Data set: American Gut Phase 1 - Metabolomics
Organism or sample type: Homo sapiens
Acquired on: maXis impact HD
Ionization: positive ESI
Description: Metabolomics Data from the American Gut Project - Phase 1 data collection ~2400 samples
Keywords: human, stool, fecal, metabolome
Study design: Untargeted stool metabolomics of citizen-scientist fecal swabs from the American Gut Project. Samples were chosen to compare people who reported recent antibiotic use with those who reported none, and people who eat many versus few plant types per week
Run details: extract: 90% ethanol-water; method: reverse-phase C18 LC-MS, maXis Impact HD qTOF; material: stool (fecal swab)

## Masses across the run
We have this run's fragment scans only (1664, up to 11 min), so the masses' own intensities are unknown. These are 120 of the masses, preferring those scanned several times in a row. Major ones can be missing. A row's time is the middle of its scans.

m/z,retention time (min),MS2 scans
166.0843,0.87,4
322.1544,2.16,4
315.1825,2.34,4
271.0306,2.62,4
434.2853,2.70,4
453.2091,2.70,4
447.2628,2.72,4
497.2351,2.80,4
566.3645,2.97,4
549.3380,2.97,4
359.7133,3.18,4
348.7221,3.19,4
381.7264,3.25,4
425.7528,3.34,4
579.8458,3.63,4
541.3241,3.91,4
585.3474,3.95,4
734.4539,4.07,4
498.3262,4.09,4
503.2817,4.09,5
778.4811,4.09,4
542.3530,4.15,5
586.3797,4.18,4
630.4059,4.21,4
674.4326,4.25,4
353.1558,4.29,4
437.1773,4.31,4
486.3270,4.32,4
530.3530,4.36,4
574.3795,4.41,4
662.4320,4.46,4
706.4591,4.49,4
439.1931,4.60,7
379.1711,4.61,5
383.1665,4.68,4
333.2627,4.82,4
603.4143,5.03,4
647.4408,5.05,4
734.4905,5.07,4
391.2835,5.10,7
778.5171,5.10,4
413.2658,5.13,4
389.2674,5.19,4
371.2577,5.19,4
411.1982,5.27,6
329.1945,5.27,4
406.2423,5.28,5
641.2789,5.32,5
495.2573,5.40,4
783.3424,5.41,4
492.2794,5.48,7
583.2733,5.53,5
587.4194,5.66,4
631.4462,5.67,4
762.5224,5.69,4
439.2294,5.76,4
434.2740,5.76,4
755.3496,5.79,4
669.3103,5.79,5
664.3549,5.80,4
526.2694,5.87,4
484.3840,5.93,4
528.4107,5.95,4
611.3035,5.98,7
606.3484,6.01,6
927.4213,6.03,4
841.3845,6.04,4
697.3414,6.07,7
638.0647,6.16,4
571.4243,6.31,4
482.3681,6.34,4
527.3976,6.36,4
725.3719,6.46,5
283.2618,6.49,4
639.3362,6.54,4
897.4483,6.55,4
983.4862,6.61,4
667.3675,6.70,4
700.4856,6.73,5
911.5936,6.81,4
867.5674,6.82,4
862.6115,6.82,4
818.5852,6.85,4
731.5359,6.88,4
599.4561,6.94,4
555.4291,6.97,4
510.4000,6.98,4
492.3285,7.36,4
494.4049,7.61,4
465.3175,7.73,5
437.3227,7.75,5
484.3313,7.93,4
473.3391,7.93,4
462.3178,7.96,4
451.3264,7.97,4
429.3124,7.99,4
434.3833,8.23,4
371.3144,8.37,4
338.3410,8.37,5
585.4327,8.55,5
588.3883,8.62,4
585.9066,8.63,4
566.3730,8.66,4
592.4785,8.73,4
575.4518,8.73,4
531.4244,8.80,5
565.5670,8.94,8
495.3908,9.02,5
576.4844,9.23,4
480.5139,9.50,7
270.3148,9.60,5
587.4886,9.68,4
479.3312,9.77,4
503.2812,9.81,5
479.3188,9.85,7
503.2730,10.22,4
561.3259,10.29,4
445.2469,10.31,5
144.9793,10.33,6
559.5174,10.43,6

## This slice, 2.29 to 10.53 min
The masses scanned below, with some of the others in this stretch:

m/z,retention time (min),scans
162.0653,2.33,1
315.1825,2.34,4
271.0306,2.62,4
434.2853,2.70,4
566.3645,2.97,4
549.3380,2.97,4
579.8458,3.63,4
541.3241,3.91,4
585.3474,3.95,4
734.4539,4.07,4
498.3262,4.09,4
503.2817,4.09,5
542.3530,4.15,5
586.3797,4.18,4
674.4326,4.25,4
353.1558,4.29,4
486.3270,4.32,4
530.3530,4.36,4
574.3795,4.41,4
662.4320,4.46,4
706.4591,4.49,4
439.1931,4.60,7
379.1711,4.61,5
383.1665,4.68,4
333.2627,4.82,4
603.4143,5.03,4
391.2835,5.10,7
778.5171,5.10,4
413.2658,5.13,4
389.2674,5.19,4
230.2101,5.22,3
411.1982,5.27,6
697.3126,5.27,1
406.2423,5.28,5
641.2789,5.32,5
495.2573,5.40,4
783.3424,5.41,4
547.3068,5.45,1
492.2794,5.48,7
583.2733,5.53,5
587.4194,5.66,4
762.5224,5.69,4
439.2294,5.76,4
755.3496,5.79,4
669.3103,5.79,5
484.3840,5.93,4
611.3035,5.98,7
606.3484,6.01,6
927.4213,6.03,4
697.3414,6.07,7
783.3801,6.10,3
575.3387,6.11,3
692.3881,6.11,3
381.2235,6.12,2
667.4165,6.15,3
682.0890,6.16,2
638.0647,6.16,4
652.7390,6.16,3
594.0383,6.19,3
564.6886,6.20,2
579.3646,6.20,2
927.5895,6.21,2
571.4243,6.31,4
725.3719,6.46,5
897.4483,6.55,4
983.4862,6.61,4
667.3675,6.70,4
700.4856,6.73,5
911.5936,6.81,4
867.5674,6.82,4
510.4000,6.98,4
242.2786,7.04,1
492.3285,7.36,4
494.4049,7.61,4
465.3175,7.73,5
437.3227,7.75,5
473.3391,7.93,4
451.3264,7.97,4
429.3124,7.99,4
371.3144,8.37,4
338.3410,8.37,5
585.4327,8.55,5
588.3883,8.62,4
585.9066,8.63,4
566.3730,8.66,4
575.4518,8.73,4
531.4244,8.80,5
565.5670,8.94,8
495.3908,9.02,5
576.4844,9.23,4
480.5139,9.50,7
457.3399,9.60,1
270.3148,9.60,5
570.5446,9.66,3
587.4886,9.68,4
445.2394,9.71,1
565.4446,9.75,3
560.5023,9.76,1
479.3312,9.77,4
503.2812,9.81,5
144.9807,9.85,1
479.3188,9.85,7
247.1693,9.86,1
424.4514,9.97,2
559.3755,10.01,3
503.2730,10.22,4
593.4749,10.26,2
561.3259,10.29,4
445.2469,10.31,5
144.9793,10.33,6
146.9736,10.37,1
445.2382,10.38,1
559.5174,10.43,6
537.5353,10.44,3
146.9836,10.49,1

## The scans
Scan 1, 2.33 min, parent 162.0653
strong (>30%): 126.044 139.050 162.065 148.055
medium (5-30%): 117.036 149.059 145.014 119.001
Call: Precursor loses 2 H2O to 126.044.

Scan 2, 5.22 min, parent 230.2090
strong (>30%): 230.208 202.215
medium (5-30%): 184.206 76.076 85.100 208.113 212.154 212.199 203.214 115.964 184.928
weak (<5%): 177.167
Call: Precursor loses H2O to 212.199, CO to 202.215. Fragments with one fitting formula: 85.100 C6H13+.

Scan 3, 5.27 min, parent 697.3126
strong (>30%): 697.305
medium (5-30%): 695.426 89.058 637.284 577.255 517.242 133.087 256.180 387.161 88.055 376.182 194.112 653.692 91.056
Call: No confident match or formula.

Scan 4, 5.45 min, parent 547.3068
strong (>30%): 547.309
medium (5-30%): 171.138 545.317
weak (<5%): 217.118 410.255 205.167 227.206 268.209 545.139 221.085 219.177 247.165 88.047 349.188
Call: Fragments with one fitting formula: 171.138 C10H19O2+.

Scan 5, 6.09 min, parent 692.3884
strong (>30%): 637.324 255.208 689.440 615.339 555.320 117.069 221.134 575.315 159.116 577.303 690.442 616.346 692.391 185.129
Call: Ion formula probably C33H58NO14+. A better scan would help confirm this.

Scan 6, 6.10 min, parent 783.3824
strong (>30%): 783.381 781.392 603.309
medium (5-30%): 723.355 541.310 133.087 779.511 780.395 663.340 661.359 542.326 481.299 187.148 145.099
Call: No confident match or formula.

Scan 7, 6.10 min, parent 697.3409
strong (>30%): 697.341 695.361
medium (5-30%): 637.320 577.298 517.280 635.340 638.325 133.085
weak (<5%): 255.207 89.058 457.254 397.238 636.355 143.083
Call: Ion formula probably C33H54NaO14+. A better scan would help confirm this.
Peaks: 697.341: precursor; 635.340: C32H52NaO11+; 457.254: C25H38NaO6+; 133.085: C6H13O3+

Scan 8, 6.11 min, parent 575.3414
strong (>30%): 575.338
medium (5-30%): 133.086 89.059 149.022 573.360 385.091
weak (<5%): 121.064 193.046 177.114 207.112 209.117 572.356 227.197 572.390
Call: Fragments with one fitting formula: 133.086 C6H13O3+, 89.059 C4H9O2+.

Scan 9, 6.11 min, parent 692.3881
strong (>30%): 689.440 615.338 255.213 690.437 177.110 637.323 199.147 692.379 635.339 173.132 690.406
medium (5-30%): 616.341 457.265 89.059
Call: Ion formula probably C33H58NO14+. A better scan would help confirm this.

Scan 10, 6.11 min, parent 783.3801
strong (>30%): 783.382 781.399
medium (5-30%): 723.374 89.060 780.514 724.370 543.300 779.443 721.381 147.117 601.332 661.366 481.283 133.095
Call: Fragments with one fitting formula: 147.117 C11H15+, 89.060 C4H9O2+.

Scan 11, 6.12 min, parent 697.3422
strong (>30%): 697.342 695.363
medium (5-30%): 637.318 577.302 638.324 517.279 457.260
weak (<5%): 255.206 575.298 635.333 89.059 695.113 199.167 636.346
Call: Ion formula probably C33H54NaO14+. A better scan would help confirm this.

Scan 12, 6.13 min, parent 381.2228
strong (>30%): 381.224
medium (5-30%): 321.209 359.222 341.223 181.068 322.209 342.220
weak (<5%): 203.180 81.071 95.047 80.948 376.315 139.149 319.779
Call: Ion formula probably C19H34NaO6+. A better scan would help confirm this.

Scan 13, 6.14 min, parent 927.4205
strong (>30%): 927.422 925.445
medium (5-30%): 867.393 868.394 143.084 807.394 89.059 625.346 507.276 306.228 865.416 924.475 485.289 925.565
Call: Ion formula probably C43H68NaO20+. A better scan would help confirm this.

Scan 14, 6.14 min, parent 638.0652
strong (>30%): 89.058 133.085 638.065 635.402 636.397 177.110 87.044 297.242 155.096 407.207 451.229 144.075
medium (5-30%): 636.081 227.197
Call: Fragments with one fitting formula: 87.044 C4H7O2+.

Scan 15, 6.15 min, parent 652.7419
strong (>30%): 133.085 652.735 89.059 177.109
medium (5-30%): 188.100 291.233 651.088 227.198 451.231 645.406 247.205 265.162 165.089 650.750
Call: Fragments with one fitting formula: 89.059 C4H9O2+.

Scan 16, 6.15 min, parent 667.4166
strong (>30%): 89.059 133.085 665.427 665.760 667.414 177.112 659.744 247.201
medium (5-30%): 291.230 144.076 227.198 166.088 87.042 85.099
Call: Fragments with one fitting formula: 144.076 C5H10N3O2+, 89.059 C4H9O2+.

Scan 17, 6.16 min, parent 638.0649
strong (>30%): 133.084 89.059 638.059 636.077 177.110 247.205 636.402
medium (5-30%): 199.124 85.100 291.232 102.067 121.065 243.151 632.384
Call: Fragments with one fitting formula: 89.059 C4H9O2+, 85.100 C6H13+.

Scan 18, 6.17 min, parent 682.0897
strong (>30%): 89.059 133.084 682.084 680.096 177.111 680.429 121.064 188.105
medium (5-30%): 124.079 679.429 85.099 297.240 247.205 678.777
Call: Fragments with one fitting formula: 89.059 C4H9O2+.

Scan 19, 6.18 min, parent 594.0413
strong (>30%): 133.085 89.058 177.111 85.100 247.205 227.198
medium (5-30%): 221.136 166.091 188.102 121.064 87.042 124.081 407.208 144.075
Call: Fragments with one fitting formula: 85.100 C6H13+.

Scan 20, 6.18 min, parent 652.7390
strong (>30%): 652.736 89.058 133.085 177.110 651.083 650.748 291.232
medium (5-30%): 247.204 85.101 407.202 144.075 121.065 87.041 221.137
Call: Fragments with one fitting formula: 85.101 C6H13+.

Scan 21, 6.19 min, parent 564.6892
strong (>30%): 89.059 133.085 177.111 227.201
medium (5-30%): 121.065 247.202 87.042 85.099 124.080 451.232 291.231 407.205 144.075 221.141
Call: Fragments with one fitting formula: 121.065 C8H9O+, 89.059 C4H9O2+.

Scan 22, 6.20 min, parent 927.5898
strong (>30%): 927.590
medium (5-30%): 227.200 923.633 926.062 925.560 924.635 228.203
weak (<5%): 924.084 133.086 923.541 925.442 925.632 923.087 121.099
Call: Ion formula probably C44H88NaO18+. A better scan would help confirm this.

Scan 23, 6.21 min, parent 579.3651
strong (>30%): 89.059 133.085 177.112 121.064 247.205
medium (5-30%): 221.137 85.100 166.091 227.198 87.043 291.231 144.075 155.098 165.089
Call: Fragments with one fitting formula: 89.059 C4H9O2+, 87.043 C4H7O2+, 85.100 C6H13+.

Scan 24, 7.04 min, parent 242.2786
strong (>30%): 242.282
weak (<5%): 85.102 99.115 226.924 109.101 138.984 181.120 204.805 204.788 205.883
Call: Not annotated.

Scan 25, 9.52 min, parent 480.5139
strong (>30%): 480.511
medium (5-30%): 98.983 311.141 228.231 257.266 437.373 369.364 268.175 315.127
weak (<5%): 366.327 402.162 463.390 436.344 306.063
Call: Ion formula probably C32H66NO+.

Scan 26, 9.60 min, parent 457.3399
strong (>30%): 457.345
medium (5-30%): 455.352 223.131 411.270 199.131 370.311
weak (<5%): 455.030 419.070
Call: Ion formula probably C28H45N2O3+. A better scan would help confirm this.

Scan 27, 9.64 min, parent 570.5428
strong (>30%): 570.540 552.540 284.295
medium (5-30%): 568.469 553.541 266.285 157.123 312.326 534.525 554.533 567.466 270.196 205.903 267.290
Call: Composition C35H72NO4+; not identified further. A better scan would help confirm this.

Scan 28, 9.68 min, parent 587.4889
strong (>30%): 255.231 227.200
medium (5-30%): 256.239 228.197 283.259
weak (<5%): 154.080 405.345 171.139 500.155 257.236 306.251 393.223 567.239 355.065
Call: Ion formula probably C34H67O7+. A better scan would help confirm this.
Peaks: 255.231: C16H31O2+; 227.200: C14H27O2+

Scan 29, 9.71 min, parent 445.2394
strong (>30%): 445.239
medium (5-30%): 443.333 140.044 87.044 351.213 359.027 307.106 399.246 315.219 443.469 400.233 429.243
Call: Fragments with one fitting formula: 140.044 C5H6N3O2+, 87.044 C4H7O2+.

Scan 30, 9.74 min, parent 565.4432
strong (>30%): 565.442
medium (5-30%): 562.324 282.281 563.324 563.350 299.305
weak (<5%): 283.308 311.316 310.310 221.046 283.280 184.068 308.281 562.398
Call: Ion formula probably C32H62NaO6+. This ion alone may not settle the call.

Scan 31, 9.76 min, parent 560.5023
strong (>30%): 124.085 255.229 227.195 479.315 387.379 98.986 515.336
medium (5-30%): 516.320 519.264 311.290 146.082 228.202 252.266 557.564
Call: Ion formula probably C36H66NO3+. A better scan would help confirm this.

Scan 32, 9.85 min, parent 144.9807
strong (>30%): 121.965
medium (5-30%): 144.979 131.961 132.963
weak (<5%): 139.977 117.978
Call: Ion formula probably C2H7ClO3P+. A better scan would help confirm this. Much of the strong signal is not assigned to this ion.

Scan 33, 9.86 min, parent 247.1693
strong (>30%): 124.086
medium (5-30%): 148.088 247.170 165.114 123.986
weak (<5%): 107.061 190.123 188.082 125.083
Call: Composition C16H23O2+; not identified further. A better scan would help confirm this. Much of the strong signal is not assigned to this ion.

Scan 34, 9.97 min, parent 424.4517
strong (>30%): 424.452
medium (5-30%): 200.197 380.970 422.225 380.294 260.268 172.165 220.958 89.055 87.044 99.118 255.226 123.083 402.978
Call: Ion formula probably C28H58NO+. A better scan would help confirm this.

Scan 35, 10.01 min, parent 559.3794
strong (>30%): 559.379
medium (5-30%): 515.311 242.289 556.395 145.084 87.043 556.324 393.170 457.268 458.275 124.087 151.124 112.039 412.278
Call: Fragments with one fitting formula: 151.124 C9H15N2+, 112.039 C5H6NO2+, 87.043 C4H7O2+.

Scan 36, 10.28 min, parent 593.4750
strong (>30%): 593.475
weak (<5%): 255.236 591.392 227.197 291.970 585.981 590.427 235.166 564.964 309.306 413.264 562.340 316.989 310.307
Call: Ion formula probably C36H65O6+. A better scan would help confirm this.

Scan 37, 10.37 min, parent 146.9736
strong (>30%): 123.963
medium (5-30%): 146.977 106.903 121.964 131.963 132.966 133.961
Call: Reads as inorganic or metal-containing ion.

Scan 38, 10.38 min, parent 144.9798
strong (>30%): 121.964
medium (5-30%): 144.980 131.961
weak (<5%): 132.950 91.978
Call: Reads as inorganic or metal-containing ion.

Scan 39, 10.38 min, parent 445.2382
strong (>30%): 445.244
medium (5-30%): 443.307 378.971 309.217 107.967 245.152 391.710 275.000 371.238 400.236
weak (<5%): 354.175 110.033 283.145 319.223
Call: Precursor loses C2H2O3 to 371.238, C3H9NO2 to 354.175.

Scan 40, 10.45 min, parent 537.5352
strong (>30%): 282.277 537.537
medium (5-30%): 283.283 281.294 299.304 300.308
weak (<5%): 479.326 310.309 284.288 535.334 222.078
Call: Likely formula C34H68N2O2 ([M+H]+, ion C34H69N2O2+). A better scan would help confirm this.
Structure candidates for C34H68N2O2 [M+H]+, most likely first: 16% N-[2-(hexadecanoylamino)ethyl]hexadecanamide, CCCCCCCCCCCCCCCC(=O)NCCNC(=O)CCCCCCCCCCCCCCC; 3% 2-hexyl-N-[2-(2-hexyldecanoylamino)ethyl]decanamide, CCCCCCCCC(CCCCCC)C(=O)NCCNC(=O)C(CCCCCC)CCCCCCCC; 81% none of these
Peaks: 537.537: precursor; 299.304: C18H39N2O+; 282.277: C18H36NO+; 281.294: C18H37N2+

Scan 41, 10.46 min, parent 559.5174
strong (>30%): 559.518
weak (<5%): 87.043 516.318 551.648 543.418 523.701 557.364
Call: Elutes with scan 40, and together they fit one molecule, C34H68N2O2, as [M+H]+ there and [M+Na]+ here. So this ion is probably C34H68N2NaO2+.

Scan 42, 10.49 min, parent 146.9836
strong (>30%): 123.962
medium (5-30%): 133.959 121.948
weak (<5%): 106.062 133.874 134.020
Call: Reads as inorganic or metal-containing ion. A better scan would help confirm this.

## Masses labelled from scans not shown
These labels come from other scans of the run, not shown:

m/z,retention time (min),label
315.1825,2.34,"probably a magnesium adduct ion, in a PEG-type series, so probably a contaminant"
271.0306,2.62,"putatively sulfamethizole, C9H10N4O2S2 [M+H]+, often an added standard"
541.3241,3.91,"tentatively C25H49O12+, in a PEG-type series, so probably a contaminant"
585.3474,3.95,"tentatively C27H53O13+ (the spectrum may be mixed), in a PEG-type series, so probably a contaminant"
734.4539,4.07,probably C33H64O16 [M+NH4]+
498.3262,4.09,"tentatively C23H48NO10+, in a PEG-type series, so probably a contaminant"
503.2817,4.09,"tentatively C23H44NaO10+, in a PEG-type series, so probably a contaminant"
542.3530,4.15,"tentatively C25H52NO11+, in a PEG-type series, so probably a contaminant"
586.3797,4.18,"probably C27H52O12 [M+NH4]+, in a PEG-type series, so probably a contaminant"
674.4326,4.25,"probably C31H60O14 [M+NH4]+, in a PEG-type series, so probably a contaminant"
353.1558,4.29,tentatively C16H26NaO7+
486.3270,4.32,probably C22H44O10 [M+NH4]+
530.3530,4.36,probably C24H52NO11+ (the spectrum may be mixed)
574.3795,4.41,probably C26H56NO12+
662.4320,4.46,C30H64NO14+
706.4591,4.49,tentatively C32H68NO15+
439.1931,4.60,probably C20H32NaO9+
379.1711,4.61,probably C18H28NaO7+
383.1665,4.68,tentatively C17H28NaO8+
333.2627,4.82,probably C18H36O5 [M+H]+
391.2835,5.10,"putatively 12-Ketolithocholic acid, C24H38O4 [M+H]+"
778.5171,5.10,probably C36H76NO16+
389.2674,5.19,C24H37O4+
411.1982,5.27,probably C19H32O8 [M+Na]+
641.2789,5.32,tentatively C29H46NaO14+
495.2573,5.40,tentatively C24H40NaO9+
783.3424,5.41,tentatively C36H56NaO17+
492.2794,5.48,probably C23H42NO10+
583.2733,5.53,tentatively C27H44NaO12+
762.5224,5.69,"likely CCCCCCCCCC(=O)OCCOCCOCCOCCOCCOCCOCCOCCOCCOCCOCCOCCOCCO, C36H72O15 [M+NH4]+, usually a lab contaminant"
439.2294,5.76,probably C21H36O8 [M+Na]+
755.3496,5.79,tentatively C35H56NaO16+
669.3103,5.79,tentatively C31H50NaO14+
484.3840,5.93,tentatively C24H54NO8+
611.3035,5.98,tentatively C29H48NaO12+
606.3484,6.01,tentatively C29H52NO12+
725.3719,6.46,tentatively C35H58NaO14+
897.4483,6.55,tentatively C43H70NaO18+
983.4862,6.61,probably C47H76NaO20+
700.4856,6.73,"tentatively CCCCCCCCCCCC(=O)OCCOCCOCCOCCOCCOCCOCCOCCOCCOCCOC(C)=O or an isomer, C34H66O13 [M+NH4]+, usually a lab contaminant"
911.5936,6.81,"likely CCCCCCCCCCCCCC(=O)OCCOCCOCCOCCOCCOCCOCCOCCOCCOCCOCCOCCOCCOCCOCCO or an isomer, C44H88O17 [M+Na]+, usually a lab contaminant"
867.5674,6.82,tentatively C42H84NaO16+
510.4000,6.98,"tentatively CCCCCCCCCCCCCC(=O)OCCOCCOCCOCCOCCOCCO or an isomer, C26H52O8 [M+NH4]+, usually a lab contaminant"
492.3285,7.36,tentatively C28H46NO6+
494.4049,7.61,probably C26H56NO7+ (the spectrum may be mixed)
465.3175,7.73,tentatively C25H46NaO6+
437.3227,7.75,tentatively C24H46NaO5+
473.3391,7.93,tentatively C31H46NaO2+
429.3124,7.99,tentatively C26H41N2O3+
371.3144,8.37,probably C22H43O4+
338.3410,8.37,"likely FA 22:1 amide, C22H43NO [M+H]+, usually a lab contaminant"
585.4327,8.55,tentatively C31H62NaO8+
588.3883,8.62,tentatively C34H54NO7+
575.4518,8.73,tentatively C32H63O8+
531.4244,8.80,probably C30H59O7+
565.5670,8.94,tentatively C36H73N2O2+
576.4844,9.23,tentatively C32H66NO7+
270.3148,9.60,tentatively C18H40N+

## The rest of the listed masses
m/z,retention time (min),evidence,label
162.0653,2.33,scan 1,unknown
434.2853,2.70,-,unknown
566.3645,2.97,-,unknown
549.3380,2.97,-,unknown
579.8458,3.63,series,"probably an ethoxylated polymer, one of a series 44.026 Da apart in neutral mass"
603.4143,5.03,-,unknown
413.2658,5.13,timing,probably [M+Na]+ of the molecule that gives 391.2835 (putatively 12-Ketolithocholic acid)
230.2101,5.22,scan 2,unknown
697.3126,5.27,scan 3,unknown
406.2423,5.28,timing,probably [M+NH4]+ of the molecule that gives 411.1982 (C19H32O8)
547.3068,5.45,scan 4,unknown
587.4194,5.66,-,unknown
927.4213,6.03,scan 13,tentatively C43H68NaO20+
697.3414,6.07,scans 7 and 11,tentatively C33H54NaO14+
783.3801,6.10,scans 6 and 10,unknown
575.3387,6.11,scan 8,unknown
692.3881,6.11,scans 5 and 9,tentatively C33H58NO14+
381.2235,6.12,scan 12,tentatively C19H34NaO6+
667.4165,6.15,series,"probably an ethoxylated polymer, one of a series 44.026 Da apart in neutral mass"
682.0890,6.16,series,"probably an ethoxylated polymer, one of a series 44.026 Da apart in neutral mass"
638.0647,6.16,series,"probably an ethoxylated polymer, one of a series 44.026 Da apart in neutral mass"
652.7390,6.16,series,"probably an ethoxylated polymer, one of a series 44.026 Da apart in neutral mass"
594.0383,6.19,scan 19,unknown
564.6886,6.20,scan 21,unknown
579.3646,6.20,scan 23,unknown
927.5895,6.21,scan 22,tentatively C44H88NaO18+
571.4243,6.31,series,"probably an ethoxylated polymer, one of a series 44.026 Da apart in neutral mass"
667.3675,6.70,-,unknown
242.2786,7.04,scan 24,unknown
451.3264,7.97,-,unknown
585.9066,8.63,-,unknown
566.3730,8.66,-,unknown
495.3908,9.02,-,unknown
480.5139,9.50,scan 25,tentatively C32H66NO+
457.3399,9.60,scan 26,tentatively C28H45N2O3+
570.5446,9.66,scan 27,probably C35H72NO4+
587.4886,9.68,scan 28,tentatively C34H67O7+
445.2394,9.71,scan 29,unknown
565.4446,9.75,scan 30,tentatively C32H62NaO6+
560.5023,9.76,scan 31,tentatively C36H66NO3+
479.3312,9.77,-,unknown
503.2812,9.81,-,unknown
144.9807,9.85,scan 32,tentatively C2H7ClO3P+ (the spectrum may be mixed)
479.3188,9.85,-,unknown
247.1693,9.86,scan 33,probably C16H23O2+ (the spectrum may be mixed)
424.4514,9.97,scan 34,tentatively C28H58NO+
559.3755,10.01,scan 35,unknown
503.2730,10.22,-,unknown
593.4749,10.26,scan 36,tentatively C36H65O6+
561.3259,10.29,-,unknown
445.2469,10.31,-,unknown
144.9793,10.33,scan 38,probably an inorganic or metal-containing ion
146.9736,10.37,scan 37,probably an inorganic or metal-containing ion
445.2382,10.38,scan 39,unknown
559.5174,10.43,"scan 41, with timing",probably [M+Na]+ of the molecule that gives 537.5353 (C34H68N2O2)
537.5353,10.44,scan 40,probably C34H68N2O2 [M+H]+
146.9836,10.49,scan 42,probably an inorganic or metal-containing ion

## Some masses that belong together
- At 5.10 min, 2 masses probably come from one molecule, putatively 12-Ketolithocholic acid (C24H38O4): 391.2835 [M+H]+ and 413.2658 [M+Na]+.
- At 5.27 min, 2 masses probably come from one molecule, C19H32O8: 411.1982 [M+Na]+ and 406.2423 [M+NH4]+.
- At 10.44 min, 2 masses probably come from one molecule, C34H68N2O2: 537.5353 [M+H]+ and 559.5174 [M+Na]+.